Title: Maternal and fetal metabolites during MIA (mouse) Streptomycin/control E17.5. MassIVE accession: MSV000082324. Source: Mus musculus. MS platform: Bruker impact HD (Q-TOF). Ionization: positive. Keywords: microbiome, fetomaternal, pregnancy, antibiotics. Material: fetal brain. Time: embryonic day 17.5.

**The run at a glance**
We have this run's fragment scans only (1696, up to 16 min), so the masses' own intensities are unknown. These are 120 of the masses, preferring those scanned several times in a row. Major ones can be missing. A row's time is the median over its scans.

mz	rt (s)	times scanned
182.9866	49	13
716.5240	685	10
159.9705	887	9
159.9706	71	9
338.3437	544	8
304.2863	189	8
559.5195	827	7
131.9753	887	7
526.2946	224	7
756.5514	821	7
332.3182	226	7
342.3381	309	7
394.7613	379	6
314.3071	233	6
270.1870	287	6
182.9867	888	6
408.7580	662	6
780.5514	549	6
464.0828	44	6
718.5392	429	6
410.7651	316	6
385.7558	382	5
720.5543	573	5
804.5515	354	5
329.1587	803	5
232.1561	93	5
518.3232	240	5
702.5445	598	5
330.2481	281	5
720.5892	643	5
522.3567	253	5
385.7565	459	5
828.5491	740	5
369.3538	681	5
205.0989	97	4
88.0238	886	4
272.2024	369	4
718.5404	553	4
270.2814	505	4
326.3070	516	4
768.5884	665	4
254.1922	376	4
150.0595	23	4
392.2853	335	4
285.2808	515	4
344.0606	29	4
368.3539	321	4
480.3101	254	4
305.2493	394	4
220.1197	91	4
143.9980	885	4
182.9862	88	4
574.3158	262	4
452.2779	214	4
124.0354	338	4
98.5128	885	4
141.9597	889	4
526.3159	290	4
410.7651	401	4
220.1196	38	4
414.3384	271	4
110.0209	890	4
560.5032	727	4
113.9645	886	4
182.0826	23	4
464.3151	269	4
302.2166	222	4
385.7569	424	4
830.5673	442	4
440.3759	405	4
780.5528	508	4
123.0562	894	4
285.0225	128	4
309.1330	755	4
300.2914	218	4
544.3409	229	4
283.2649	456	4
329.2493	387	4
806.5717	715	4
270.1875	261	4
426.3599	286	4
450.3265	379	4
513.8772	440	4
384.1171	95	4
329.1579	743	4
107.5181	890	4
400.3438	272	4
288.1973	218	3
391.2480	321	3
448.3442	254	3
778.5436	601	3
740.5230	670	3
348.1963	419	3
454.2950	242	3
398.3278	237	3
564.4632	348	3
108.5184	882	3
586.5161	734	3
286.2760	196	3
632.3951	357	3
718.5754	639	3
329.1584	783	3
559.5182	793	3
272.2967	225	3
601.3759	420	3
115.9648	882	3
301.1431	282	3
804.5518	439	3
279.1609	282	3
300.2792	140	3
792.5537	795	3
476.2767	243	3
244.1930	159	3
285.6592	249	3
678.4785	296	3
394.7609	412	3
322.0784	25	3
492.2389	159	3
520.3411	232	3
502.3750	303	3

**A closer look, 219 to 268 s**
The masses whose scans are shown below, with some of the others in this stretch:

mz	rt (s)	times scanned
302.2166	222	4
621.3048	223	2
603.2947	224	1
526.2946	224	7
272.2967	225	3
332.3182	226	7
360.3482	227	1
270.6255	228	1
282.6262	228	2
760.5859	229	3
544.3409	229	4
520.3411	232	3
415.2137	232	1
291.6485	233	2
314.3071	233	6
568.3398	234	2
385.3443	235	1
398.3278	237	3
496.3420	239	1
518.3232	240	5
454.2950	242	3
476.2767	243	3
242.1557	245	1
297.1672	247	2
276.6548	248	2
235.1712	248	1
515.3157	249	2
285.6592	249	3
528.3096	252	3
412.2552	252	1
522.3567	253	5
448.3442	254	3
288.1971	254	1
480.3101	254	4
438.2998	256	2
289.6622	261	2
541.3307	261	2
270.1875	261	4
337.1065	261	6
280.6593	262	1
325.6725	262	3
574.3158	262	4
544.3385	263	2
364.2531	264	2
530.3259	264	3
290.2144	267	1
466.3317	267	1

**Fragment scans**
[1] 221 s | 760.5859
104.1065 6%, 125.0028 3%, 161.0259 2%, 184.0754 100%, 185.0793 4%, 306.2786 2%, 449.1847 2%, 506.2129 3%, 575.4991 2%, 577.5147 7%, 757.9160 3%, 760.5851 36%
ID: Level 3: PC 34:1 | C42H82NO8P | [M+H]+.

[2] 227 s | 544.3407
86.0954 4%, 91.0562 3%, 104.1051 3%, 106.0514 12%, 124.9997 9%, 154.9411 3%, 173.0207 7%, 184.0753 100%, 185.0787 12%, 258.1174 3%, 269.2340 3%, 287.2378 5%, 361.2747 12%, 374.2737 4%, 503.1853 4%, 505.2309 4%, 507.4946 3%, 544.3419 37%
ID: Peaks explained: 361.2747 C23H37O3+, 287.2378 C20H31O+, 173.0207 C3H10O6P+, 124.9997 C2H6O4P+, 106.0514 C3H8NO3+. Probably LPC 20:4, C28H50NO7P, as [M+H]+.

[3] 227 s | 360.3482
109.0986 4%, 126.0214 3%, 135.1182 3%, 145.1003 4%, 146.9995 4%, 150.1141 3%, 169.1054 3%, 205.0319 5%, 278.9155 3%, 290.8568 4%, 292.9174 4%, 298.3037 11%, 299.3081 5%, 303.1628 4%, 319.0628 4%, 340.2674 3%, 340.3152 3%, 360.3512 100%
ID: Best ion formula, uncertain: C21H46NO3+. A better scan would help confirm this.

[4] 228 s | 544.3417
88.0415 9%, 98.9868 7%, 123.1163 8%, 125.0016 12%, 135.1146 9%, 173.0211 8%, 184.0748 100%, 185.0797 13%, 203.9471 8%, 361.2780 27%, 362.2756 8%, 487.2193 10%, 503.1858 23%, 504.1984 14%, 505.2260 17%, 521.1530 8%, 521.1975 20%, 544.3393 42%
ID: Assigned product ions: 361.2780 C23H37O3+, 184.0748 C5H15NO4P+, 125.0016 C2H6O4P+. A weak lead: LPC 20:4, C28H50NO7P, [M+H]+.

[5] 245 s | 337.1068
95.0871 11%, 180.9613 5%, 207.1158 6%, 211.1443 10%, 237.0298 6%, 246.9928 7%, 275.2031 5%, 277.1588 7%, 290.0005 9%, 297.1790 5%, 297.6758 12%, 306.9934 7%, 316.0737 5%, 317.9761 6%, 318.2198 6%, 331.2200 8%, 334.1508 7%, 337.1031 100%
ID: Best ion formula, uncertain: C18H18NaO5+. A better scan would help confirm this.

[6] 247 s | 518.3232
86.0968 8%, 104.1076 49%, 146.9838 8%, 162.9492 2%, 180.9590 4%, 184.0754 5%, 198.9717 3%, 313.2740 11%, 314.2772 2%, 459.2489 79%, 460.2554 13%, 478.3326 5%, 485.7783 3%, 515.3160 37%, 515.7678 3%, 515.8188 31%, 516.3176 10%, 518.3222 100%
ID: Precursor loses C3H9N to 459.2489. Assigned ions: 459.2489 C21H41NaO7P+, 313.2740 C19H37O3+, 104.1076 C5H14NO+, 86.0968 C5H12N+. Probably LPC 16:0, C24H50NO7P, as [M+Na]+.

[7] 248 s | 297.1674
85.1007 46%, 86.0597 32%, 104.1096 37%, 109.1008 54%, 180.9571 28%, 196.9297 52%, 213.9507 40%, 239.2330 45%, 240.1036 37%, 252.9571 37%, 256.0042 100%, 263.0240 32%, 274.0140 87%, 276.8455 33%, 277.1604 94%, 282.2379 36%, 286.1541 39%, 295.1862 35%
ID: Precursor loses HF to 277.1604. Small ions: 86.0597 C4H8NO+, 85.1007 C6H13+. No confident formula. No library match.

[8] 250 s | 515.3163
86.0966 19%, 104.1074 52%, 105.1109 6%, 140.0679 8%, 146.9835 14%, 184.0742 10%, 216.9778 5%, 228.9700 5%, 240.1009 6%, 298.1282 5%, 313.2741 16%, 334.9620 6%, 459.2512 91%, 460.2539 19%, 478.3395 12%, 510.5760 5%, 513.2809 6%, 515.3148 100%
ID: Small ions: 104.1074 C5H14NO+, 86.0966 C5H12N+. Commonly read as 104.1074 (choline), though other structures fit. No confident formula. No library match.

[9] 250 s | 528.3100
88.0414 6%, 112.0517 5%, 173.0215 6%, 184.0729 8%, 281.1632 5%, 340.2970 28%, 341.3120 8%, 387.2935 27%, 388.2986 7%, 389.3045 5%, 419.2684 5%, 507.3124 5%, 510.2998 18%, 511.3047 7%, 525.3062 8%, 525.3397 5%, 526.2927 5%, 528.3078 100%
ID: Precursor loses H2O to 510.2998, C2H8NO4P to 387.2935. Best ion formula, uncertain: C27H47NO7P+. A better scan would help confirm this.

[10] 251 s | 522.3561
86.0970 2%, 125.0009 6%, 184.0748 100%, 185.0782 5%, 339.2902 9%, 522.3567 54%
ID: Fragments: 339.2902 C21H39O3+, 184.0748 C5H15NO4P+, 125.0009 C2H6O4P+. The ion is C26H53NO7P+. Class: Glycerophospholipids.

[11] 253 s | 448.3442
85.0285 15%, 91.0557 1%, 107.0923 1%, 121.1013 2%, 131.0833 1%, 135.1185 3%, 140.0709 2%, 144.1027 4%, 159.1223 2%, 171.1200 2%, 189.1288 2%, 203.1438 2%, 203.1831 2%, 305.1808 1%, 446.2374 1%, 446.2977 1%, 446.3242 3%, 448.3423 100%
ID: Best ion formula, uncertain: C27H46NO4+.

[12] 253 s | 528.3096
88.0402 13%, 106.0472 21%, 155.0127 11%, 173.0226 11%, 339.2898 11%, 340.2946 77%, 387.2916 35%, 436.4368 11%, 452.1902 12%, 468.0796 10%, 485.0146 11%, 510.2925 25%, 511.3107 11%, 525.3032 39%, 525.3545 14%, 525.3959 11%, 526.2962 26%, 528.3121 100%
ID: Precursor loses C2H8NO4P to 387.2916. Best ion formula, uncertain: C27H47NO7P+. A better scan would help confirm this.

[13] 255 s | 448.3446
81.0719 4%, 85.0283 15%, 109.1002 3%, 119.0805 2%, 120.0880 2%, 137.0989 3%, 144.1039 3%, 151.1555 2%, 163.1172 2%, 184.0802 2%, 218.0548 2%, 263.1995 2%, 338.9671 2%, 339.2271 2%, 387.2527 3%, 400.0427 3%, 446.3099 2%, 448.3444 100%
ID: Peaks explained: 263.1995 C17H27O2+, 144.1039 C7H14NO2+, 109.1002 C8H13+, 85.0283 C4H5O2+, 81.0719 C6H9+. Best ion formula, uncertain: C27H46NO4+.

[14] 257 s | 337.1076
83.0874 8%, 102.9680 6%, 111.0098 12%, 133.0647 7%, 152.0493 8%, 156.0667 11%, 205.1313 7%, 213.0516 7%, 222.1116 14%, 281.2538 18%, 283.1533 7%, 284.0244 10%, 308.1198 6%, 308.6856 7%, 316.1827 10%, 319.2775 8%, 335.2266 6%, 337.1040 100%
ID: Best ion formula, uncertain: C18H18NaO5+. A better scan would help confirm this.

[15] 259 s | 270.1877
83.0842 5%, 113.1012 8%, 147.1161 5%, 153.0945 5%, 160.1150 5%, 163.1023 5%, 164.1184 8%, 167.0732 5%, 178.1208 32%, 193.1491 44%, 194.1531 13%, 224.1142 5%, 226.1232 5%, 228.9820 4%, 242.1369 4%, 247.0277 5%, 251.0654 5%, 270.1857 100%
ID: Best ion formula, uncertain: C18H24NO+. A better scan would help confirm this.

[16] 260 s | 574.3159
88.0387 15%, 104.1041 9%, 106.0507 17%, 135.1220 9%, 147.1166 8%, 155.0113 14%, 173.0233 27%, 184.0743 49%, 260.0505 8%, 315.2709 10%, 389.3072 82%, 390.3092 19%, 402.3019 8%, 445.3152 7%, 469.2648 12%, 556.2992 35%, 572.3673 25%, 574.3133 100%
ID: Probably LPS 22:4, C28H48NO9P, as [M+H]+.

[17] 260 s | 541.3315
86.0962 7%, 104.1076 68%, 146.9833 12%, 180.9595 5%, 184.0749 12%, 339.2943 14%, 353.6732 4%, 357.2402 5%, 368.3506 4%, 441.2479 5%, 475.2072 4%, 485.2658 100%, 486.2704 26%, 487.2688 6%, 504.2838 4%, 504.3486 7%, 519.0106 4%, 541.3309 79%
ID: Small ions: 104.1076 C5H14NO+, 86.0962 C5H12N+. Commonly read as 104.1076 (choline), though other structures fit. No confident formula. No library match.

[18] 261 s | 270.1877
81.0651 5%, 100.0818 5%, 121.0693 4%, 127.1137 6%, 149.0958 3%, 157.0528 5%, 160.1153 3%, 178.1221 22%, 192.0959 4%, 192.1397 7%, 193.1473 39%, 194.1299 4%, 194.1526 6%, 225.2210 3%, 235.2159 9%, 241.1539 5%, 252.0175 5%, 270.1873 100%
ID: Precursor loses C6H6 to 192.1397. Best ion formula, uncertain: C18H24NO+. A better scan would help confirm this.

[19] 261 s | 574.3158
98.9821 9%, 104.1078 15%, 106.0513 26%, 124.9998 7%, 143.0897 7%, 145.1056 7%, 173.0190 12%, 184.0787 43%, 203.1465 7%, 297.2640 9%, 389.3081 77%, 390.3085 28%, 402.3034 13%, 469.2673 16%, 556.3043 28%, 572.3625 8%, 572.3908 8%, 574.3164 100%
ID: Precursor loses H2O to 556.3043. Probably LPS 22:4, C28H48NO9P, as [M+H]+.

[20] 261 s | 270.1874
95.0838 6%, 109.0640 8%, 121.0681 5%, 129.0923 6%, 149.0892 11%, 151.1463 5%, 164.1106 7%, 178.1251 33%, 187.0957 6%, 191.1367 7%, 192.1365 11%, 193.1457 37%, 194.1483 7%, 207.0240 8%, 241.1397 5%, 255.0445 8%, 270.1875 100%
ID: Best ion formula, uncertain: C18H24NO+. A better scan would help confirm this.

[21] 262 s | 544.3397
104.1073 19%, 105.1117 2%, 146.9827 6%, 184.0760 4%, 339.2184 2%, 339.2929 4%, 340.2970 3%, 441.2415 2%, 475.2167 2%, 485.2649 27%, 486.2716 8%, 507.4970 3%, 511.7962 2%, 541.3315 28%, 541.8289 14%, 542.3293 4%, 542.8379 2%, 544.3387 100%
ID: Precursor loses C3H9N to 485.2649. The ion is C26H52NNaO7P+. Class: Glycerophospholipids.

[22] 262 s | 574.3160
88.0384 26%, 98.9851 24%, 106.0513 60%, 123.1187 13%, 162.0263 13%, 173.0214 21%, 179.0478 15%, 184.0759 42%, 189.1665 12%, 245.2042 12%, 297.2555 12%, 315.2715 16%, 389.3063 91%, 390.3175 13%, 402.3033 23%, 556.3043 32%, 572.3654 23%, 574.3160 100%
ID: Precursor loses H2O to 556.3043. Fragment formulas: 556.3043 C28H47NO8P+, 389.3063 C25H41O3+, 106.0513 C3H8NO3+. A weak lead: LPS 22:4, C28H48NO9P, [M+H]+.

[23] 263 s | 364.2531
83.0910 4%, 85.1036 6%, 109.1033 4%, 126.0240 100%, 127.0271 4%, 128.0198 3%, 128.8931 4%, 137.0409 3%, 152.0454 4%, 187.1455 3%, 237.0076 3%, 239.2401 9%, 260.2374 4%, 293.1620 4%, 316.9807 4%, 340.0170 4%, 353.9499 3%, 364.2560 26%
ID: Tentatively Tau-C16:0, CCCCCCCCCCCCCCCC(=O)NCCS(=O)(=O)O or a related isomer (C18H37NO4S, [M+H]+). A better scan would help confirm this.
Chance of each structure for C18H37NO4S [M+H]+: Tau-C16:0, CCCCCCCCCCCCCCCC(=O)NCCS(=O)(=O)O (0.35); not listed (0.65)

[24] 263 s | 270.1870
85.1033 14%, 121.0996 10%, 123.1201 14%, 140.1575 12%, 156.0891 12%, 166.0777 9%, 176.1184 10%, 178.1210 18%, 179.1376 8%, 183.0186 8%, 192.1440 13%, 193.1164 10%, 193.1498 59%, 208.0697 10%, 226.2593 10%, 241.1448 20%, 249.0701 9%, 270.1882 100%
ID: Best ion formula, uncertain: C18H24NO+. A better scan would help confirm this.

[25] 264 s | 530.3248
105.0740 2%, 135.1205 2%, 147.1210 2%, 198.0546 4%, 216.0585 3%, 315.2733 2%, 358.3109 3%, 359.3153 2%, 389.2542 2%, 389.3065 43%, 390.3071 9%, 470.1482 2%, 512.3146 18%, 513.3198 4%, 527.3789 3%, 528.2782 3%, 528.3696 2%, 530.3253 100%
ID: Assigned product ions: 512.3146 C27H47NO6P+, 389.3065 C25H41O3+. [M+H]+ of LPE 22:4, C27H48NO7P (rule-based lipid annotation). Double-bond position and branching are not determined.

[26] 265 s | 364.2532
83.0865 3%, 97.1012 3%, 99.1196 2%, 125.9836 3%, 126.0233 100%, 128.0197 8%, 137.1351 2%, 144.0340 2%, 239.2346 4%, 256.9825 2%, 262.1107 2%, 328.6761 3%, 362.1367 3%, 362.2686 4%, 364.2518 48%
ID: Tentatively Tau-C16:0, CCCCCCCCCCCCCCCC(=O)NCCS(=O)(=O)O or a related isomer (C18H37NO4S, [M+H]+). A better scan would help confirm this.
Chance of each structure for C18H37NO4S [M+H]+: Tau-C16:0, CCCCCCCCCCCCCCCC(=O)NCCS(=O)(=O)O (0.35); not listed (0.65)

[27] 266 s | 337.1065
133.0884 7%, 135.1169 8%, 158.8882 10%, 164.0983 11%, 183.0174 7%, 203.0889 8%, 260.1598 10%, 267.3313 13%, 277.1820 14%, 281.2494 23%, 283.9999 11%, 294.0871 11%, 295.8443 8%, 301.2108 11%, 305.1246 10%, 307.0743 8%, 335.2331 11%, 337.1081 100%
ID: Best ion formula, uncertain: C18H18NaO5+. A better scan would help confirm this.

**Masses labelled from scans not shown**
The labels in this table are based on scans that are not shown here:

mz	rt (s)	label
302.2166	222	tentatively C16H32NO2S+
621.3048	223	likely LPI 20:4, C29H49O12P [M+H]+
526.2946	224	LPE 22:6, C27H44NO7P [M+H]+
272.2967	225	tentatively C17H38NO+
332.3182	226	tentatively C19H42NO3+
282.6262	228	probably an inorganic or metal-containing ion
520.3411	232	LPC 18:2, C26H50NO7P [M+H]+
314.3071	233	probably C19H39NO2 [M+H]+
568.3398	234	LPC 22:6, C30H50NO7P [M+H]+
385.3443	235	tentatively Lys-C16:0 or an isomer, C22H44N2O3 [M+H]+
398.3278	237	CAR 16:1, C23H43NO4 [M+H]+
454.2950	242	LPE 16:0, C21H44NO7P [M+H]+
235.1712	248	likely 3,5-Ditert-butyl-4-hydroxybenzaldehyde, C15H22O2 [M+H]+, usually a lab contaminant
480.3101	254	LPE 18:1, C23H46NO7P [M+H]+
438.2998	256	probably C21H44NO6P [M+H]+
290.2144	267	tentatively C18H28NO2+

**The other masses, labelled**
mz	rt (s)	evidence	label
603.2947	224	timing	probably [M+H-H2O]+ of the molecule that gives 621.3048 (likely LPI 20:4)
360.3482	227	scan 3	tentatively C21H46NO3+
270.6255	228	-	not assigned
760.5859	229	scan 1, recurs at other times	PC 34:1, C42H82NO8P [M+H]+ (perhaps background, or a peak's tail)
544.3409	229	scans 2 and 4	likely LPC 20:4, C28H50NO7P [M+H]+
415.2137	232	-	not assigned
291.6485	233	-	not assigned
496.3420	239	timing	probably [M+H]+ of the molecule that gives 518.3232 (likely LPC 16:0)
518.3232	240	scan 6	likely LPC 16:0, C24H50NO7P [M+Na]+
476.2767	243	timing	probably [M+Na]+ of the molecule that gives 454.2950 (LPE 16:0)
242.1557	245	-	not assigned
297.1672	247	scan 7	not assigned
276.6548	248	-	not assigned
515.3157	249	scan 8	not assigned
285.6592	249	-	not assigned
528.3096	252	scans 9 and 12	tentatively C27H47NO7P+
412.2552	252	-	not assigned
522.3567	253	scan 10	C26H53NO7P+
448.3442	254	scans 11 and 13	tentatively C27H46NO4+
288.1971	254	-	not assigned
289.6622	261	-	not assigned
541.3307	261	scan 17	not assigned
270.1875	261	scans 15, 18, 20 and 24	tentatively C18H24NO+
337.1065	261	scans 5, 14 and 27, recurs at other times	tentatively C18H18NaO5+ (perhaps background, or a peak's tail)
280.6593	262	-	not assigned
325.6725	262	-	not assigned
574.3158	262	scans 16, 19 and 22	likely LPS 22:4, C28H48NO9P [M+H]+
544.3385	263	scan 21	C26H52NNaO7P+
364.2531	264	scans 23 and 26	tentatively Tau-C16:0 or an isomer, C18H37NO4S [M+H]+
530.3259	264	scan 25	LPE 22:4, C27H48NO7P [M+H]+
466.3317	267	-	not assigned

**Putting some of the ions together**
- At 223 s, 2 masses probably come from one molecule, likely LPI 20:4 (C29H49O12P): 621.3048 [M+H]+ and 603.2947 [M+H-H2O]+.
- At 240 s, 2 masses probably come from one molecule, likely LPC 16:0 (C24H50NO7P): 518.3232 [M+Na]+ and 496.3420 [M+H]+.
- At 242 s, 2 masses probably come from one molecule, LPE 16:0 (C21H44NO7P): 454.2950 [M+H]+ and 476.2767 [M+Na]+.